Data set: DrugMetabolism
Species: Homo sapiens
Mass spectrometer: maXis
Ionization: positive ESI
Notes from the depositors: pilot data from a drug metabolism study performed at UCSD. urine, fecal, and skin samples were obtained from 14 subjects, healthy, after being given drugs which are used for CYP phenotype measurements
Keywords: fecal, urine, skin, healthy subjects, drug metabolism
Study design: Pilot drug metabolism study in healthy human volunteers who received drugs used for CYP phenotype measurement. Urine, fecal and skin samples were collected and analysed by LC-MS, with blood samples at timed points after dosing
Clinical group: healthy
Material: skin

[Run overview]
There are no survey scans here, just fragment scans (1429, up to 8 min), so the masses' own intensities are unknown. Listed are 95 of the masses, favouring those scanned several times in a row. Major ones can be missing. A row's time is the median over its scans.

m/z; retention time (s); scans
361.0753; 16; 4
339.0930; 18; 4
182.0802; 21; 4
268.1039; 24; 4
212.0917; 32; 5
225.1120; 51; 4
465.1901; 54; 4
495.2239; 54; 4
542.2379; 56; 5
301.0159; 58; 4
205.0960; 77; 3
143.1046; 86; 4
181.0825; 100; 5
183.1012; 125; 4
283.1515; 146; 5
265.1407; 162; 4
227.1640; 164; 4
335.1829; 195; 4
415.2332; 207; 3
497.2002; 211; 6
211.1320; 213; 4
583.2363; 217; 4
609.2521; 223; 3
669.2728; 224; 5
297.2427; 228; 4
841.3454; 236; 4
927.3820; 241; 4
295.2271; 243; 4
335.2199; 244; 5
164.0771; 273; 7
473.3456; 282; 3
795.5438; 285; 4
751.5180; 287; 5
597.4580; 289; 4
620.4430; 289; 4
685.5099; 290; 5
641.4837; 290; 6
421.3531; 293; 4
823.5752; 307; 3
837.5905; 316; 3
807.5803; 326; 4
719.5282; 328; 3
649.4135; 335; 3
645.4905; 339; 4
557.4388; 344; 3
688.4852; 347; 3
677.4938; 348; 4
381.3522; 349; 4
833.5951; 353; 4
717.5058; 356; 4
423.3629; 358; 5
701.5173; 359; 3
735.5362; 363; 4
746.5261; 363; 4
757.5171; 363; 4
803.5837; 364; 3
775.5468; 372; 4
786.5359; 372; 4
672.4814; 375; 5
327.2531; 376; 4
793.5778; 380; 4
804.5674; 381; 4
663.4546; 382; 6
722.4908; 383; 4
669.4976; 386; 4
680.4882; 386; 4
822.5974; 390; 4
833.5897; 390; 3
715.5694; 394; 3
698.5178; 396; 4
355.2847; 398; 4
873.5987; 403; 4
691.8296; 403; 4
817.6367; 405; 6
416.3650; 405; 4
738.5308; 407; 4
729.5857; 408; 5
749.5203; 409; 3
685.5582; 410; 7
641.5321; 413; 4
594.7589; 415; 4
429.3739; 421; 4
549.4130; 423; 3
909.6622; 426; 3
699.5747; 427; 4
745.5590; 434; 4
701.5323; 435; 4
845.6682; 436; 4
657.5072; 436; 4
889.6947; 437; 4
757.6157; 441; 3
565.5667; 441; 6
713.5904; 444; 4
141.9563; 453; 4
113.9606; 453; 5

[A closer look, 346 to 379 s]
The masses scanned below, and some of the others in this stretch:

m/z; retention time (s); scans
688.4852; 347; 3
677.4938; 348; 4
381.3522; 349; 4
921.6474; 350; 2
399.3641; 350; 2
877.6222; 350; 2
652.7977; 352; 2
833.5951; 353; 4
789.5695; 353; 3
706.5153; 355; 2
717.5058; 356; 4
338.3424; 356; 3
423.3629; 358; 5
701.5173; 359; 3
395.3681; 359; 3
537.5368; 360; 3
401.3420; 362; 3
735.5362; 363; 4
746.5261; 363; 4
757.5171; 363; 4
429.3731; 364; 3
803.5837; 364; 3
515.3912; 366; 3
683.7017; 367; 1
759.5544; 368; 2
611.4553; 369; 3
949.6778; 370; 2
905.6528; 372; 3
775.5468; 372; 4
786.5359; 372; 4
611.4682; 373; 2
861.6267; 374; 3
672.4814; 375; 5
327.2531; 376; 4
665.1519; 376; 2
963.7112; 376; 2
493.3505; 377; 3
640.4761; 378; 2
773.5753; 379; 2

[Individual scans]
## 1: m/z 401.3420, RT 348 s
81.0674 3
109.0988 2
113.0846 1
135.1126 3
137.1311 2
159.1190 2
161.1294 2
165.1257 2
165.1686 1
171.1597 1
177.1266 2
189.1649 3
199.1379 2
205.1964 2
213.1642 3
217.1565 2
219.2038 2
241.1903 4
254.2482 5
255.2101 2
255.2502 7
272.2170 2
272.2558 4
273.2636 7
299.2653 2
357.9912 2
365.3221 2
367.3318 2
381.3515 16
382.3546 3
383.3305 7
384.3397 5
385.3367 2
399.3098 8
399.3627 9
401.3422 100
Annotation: Best ion formula, uncertain: C27H45O2+.

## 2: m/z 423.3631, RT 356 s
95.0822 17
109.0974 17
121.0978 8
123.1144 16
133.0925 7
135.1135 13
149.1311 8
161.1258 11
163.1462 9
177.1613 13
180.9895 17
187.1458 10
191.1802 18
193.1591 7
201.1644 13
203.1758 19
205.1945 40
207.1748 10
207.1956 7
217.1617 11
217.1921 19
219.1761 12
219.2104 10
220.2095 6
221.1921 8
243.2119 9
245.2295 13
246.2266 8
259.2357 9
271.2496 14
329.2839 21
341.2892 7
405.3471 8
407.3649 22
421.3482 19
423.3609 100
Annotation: Best ion formula, uncertain: C30H47O+. This scan alone may not settle the call.

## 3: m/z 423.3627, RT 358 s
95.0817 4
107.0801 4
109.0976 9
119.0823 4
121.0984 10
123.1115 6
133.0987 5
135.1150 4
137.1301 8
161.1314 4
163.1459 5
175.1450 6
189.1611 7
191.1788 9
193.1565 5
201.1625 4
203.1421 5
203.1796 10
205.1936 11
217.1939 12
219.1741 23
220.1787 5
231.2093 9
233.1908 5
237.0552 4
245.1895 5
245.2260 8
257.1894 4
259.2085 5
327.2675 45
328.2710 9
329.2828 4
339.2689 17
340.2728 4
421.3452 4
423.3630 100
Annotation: C30H47O+; most likely C30H46O as [M+H]+. No structure assigned. (p = 0.83).
Peaks: 135.1150 = C10H15+; 161.1314 = C12H17+; 163.1459 = C12H19+; 189.1611 = C14H21+; 191.1788 = C14H23+; 193.1565 = C13H21O+; 201.1625 = C15H21+; 203.1421 = C14H19O+; 203.1796 = C15H23+; 205.1936 = C15H25+; 217.1939 = C16H25+; 219.1741 = C15H23O+; 231.2093 = C17H27+ (C13H20O lost); 233.1908 = C16H25O+ (C14H22 lost); 245.1895 = C17H25O+ (C13H22 lost); 245.2260 = C18H29+ (C12H18O lost); 257.1894 = C18H25O+ (C12H22 lost); 327.2675 = C23H35O+ (C7H12 lost); 329.2828 = C23H37O+ (C7H10 lost); 339.2689 = C24H35O+ (C6H12 lost); 423.3630 = precursor

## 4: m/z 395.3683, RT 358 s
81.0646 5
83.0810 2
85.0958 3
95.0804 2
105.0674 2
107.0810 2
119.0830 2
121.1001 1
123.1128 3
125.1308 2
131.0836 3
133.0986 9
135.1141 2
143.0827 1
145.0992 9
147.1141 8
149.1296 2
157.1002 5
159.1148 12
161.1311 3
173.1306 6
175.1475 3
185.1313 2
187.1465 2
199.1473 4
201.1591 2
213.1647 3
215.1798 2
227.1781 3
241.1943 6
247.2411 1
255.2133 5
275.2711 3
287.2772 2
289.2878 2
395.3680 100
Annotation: Best ion formula, uncertain: C29H47+. (p = 0.88). Likely class: Steroids and steroid derivatives.
Peaks: 121.1001 = C9H13+; 125.1308 = C9H17+; 131.0836 = C10H11+; 145.0992 = C11H13+; 157.1002 = C12H13+; 159.1148 = C12H15+; 161.1311 = C12H17+; 173.1306 = C13H17+; 175.1475 = C13H19+; 185.1313 = C14H17+; 187.1465 = C14H19+; 199.1473 = C15H19+ (C14H28 lost); 213.1647 = C16H21+ (C13H26 lost); 215.1798 = C16H23+ (C13H24 lost); 227.1781 = C17H23+ (C12H24 lost); 241.1943 = C18H25+ (C11H22 lost); 247.2411 = C18H31+ (C11H16 lost); 275.2711 = C20H35+ (C9H12 lost); 289.2878 = C21H37+ (C8H10 lost); 395.3680 = precursor
Ranked candidates: Ikshusterol, CCC(CCC(C)C1CCC2C3C(O)C=C4CC(O)CCC4(C)C3CCC12C)C(C)C as [M+H-2H2O]+ (19%); Stigmast-4-ene-3,6-diol, CCC(CCC(C)C1CCC2C3CC(O)C4=CC(O)CCC4(C)C3CCC12C)C(C)C as [M+H-2H2O]+ (4%); CCC(CCC(C)C1CCC2C3C=CC4=CC=CCC4(C)C3CCC12C)C(C)C as [M+H]+ (4%); something else (73%)

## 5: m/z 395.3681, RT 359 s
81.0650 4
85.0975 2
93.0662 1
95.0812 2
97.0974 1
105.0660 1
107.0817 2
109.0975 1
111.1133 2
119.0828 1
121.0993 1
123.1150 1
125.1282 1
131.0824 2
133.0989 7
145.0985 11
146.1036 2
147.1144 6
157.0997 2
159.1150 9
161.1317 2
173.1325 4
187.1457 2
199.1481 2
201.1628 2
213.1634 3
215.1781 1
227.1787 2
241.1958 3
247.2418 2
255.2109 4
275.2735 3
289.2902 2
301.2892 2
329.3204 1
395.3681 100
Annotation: Best ion formula, uncertain: C29H47+. (p = 0.88). Likely class: Steroids and steroid derivatives.
Peaks: 121.0993 = C9H13+; 123.1150 = C9H15+; 133.0989 = C10H13+; 147.1144 = C11H15+; 157.0997 = C12H13+; 159.1150 = C12H15+; 161.1317 = C12H17+; 173.1325 = C13H17+; 187.1457 = C14H19+; 199.1481 = C15H19+ (C14H28 lost); 201.1628 = C15H21+ (C14H26 lost); 213.1634 = C16H21+ (C13H26 lost); 215.1781 = C16H23+ (C13H24 lost); 227.1787 = C17H23+ (C12H24 lost); 241.1958 = C18H25+ (C11H22 lost); 247.2418 = C18H31+ (C11H16 lost); 255.2109 = C19H27+ (C10H20 lost); 275.2735 = C20H35+ (C9H12 lost); 289.2902 = C21H37+ (C8H10 lost); 301.2892 = C22H37+ (C7H10 lost); 329.3204 = C24H41+ (C5H6 lost); 395.3681 = precursor
Ranked candidates: Ikshusterol, CCC(CCC(C)C1CCC2C3C(O)C=C4CC(O)CCC4(C)C3CCC12C)C(C)C as [M+H-2H2O]+ (19%); Stigmast-4-ene-3,6-diol, CCC(CCC(C)C1CCC2C3CC(O)C4=CC(O)CCC4(C)C3CCC12C)C(C)C as [M+H-2H2O]+ (4%); CCC(CCC(C)C1CCC2C3C=CC4=CC=CCC4(C)C3CCC12C)C(C)C as [M+H]+ (4%); something else (73%)

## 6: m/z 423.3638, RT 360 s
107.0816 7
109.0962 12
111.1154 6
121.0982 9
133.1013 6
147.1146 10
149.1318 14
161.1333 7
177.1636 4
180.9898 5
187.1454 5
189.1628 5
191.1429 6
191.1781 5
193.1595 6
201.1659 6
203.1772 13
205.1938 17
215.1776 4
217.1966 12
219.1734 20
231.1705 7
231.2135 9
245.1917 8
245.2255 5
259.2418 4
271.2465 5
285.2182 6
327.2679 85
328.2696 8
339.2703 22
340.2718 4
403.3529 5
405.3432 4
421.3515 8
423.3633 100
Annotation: C30H47O+; most likely C30H46O as [M+H]+. No structure assigned. (p = 0.81).
Peaks: 111.1154 = C8H15+; 133.1013 = C10H13+; 147.1146 = C11H15+; 149.1318 = C11H17+; 161.1333 = C12H17+; 177.1636 = C13H21+; 187.1454 = C14H19+; 189.1628 = C14H21+; 191.1429 = C13H19O+; 191.1781 = C14H23+; 193.1595 = C13H21O+; 203.1772 = C15H23+; 205.1938 = C15H25+; 215.1776 = C16H23+; 219.1734 = C15H23O+; 245.2255 = C18H29+ (C12H18O lost); 259.2418 = C19H31+ (C11H16O lost); 285.2182 = C20H29O+ (C10H18 lost); 327.2679 = C23H35O+ (C7H12 lost); 339.2703 = C24H35O+ (C6H12 lost); 423.3633 = precursor

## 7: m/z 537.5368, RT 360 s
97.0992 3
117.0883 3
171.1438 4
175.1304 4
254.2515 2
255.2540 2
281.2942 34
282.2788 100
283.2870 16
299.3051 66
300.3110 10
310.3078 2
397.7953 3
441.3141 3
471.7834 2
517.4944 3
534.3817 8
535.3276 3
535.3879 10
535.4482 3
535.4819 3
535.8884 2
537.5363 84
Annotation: [M+H]+ of C34H68N2O2; a weak lead is N-[2-(hexadecanoylamino)ethyl]hexadecanamide, CCCCCCCCCCCCCCCC(=O)NCCNC(=O)CCCCCCCCCCCCCCC or something close to it. (p = 0.64). Likely class: Fatty Acyls.
Peaks: 281.2942 = C18H37N2+; 282.2788 = C18H36NO+; 299.3051 = C18H39N2O+; 537.5363 = precursor

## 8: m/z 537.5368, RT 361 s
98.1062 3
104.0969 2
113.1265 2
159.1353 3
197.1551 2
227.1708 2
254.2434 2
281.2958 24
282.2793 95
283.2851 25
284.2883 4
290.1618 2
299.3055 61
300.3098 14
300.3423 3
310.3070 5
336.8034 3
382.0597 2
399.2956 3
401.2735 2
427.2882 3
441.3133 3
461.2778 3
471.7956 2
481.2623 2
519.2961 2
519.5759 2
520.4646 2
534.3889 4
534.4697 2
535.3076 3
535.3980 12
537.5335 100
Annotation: [M+H]+ of C34H68N2O2; a weak lead is N-[2-(hexadecanoylamino)ethyl]hexadecanamide, CCCCCCCCCCCCCCCC(=O)NCCNC(=O)CCCCCCCCCCCCCCC or something close to it. (p = 0.64). Likely class: Fatty Acyls.
Peaks: 281.2958 = C18H37N2+; 282.2793 = C18H36NO+; 299.3055 = C18H39N2O+; 310.3070 = C20H40NO+; 537.5335 = precursor

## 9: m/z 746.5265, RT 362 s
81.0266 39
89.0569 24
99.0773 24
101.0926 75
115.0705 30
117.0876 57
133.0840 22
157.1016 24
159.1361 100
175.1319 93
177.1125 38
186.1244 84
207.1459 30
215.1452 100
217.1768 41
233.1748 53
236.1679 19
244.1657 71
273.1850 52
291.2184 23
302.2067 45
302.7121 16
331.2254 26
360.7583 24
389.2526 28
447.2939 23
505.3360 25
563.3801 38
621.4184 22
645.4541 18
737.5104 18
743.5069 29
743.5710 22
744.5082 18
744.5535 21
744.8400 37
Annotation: Best ion formula, uncertain: C36H76NO14+. This spectrum alone may not be enough to confirm it. (p = 0.55).
Peaks: 157.1016 = C12H13+; 159.1361 = C9H19O2+; 175.1319 = C9H19O3+; 177.1125 = C8H17O4+; 217.1768 = C12H25O3+; 233.1748 = C12H25O4+; 273.1850 = C18H25O2+; 331.2254 = C21H31O3+; 389.2526 = C20H37O7+; 645.4541 = C35H65O10+

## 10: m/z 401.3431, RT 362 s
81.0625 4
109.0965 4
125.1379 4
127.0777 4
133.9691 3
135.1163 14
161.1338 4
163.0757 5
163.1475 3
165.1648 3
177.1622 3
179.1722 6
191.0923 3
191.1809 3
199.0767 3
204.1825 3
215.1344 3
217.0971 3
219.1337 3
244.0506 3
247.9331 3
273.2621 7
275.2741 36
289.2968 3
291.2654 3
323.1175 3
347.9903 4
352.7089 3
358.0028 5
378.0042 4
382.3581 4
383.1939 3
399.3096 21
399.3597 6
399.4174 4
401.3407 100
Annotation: Best ion formula, uncertain: C27H45O2+. This scan alone may not settle the call.

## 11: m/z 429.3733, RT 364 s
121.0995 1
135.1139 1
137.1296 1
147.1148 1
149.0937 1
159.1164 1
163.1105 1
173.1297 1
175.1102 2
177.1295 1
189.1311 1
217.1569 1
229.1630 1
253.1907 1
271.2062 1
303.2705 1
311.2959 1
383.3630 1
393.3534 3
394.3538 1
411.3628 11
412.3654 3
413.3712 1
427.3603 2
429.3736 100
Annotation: C29H49O2+; most likely C29H48O2 as [M+H]+. No structure assigned. (p = 0.78).
Peaks: 121.0995 = C9H13+; 147.1148 = C11H15+; 149.0937 = C10H13O+; 159.1164 = C12H15+; 163.1105 = C11H15O+; 175.1102 = C12H15O+; 217.1569 = C15H21O+; 271.2062 = C19H27O+ (C10H22O lost); 311.2959 = C20H39O2+ (C9H10 lost); 383.3630 = C28H47+ (CH2O2 lost); 393.3534 = C29H45+ (2 H2O lost); 411.3628 = C29H47O+ (H2O lost); 429.3736 = precursor
Ranked candidates for C29H48O2 [M+H]+: CCC(CCC(C)C1CCC2C3C(=O)C=C4CC(O)CCC4(C)C3CCC12C)C(C)C (12%); CCC(CCC(C)C1CCC2C3C(C=O)=C4CC(O)CCC4(C)C3CCC12C)C(C)C (8%); Stigmastane-3,6-dione, CCC(CCC(C)C1CCC2C3CC(=O)C4CC(=O)CCC4(C)C3CCC12C)C(C)C (4%); something else (76%)

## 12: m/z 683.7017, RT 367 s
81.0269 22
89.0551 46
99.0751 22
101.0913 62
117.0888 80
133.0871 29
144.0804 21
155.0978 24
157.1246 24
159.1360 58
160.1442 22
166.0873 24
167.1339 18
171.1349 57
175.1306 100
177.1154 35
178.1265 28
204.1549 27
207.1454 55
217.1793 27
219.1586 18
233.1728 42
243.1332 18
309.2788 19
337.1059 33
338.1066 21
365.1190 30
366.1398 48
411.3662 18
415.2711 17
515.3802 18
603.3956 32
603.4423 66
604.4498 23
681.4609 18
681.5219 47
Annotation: Fragments with one fitting formula: 160.1442 C7H18N3O+, 144.0804 C10H10N+. No confident formula. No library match.

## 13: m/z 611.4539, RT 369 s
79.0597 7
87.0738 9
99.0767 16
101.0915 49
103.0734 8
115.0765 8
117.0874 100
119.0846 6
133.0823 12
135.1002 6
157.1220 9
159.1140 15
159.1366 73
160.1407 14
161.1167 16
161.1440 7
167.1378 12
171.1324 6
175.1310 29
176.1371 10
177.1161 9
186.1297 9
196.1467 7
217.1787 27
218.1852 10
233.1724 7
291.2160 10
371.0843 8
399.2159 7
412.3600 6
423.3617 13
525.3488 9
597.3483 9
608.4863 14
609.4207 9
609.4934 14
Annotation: Fragments with one fitting formula: 135.1002 C6H15O3+, 115.0765 C6H11O2+. No confident formula. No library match.

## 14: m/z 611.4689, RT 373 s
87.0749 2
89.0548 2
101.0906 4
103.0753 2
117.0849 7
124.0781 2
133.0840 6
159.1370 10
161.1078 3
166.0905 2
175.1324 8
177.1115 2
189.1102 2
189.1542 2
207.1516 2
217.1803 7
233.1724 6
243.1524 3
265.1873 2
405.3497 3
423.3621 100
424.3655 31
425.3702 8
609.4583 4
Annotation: C39H63O5+; most likely C39H62O5 as [M+H]+. No structure assigned. (p = 0.81). Likely class: Prenol lipids. This scan alone may not settle the call.
Peaks: 159.1370 = C9H19O2+; 175.1324 = C9H19O3+; 217.1803 = C12H25O3+; 233.1724 = C12H25O4+; 423.3621 = C30H47O+ (C9H16O4 lost)

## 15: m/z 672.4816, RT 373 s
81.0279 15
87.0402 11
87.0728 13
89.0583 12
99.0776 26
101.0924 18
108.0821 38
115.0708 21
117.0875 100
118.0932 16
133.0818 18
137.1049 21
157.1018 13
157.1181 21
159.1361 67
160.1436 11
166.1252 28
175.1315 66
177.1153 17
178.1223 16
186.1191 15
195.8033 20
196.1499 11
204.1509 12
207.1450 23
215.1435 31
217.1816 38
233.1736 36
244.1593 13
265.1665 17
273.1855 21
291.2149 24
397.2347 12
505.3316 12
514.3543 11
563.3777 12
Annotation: Fragments with one fitting formula: 160.1436 C7H18N3O+, 89.0583 C4H9O2+. No confident formula. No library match.

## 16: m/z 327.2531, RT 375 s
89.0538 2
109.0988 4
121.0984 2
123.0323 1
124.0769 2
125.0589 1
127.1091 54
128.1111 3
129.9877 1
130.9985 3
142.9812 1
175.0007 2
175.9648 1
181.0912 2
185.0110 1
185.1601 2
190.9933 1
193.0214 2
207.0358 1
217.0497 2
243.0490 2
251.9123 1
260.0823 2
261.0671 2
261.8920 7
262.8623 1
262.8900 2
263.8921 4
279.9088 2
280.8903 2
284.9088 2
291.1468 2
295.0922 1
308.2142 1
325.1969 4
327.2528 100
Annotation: Best ion formula, uncertain: C19H35O4+. This scan alone may not settle the call.

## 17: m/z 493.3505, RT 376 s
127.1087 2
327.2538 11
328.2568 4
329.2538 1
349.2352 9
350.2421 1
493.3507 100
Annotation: Best ion formula, uncertain: C27H50NaO6+.
Peaks: 327.2538 = C19H35O4+ (C8H15NaO2 lost); 349.2352 = C19H34NaO4+ (C8H16O2 lost); 493.3507 = precursor

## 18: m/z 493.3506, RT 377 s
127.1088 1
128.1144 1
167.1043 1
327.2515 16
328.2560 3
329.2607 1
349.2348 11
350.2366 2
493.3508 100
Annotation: Best ion formula, uncertain: C27H50NaO6+.
Peaks: 349.2348 = C19H34NaO4+ (C8H16O2 lost); 493.3508 = precursor

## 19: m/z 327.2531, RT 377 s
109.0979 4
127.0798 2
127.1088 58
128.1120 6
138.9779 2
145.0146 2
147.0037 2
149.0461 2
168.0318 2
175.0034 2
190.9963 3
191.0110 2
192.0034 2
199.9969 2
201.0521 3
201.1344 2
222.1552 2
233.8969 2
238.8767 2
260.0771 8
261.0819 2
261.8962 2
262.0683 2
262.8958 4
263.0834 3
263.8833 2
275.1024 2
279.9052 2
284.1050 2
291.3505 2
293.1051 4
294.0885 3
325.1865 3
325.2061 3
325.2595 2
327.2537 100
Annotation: Best ion formula, uncertain: C19H35O4+. This scan alone may not settle the call.

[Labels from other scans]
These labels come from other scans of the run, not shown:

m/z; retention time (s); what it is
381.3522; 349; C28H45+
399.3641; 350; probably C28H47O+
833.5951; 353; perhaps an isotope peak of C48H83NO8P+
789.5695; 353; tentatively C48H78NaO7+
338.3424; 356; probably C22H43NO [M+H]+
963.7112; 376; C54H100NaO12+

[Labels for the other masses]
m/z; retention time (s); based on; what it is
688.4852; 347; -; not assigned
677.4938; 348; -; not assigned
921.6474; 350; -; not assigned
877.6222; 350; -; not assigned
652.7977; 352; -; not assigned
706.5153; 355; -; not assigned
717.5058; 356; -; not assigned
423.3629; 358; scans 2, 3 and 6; probably C30H46O [M+H]+
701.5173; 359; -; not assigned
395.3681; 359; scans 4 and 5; tentatively C29H47+
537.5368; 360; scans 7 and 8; tentatively N-[2-(hexadecanoylamino)ethyl]hexadecanamide or an isomer, C34H68N2O2 [M+H]+, usually a lab contaminant
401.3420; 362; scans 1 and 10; tentatively C27H45O2+
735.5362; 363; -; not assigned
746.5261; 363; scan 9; tentatively C36H76NO14+
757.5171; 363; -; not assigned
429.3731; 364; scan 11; probably C29H48O2 [M+H]+
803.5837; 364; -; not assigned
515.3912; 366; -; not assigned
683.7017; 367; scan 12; not assigned
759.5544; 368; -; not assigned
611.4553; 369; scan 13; not assigned
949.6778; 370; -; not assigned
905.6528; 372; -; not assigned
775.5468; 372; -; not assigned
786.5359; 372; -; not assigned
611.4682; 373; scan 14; probably C39H62O5 [M+H]+
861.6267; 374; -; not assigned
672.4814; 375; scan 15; not assigned
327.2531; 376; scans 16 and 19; tentatively C19H35O4+
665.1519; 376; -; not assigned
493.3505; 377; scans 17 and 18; tentatively C27H50NaO6+
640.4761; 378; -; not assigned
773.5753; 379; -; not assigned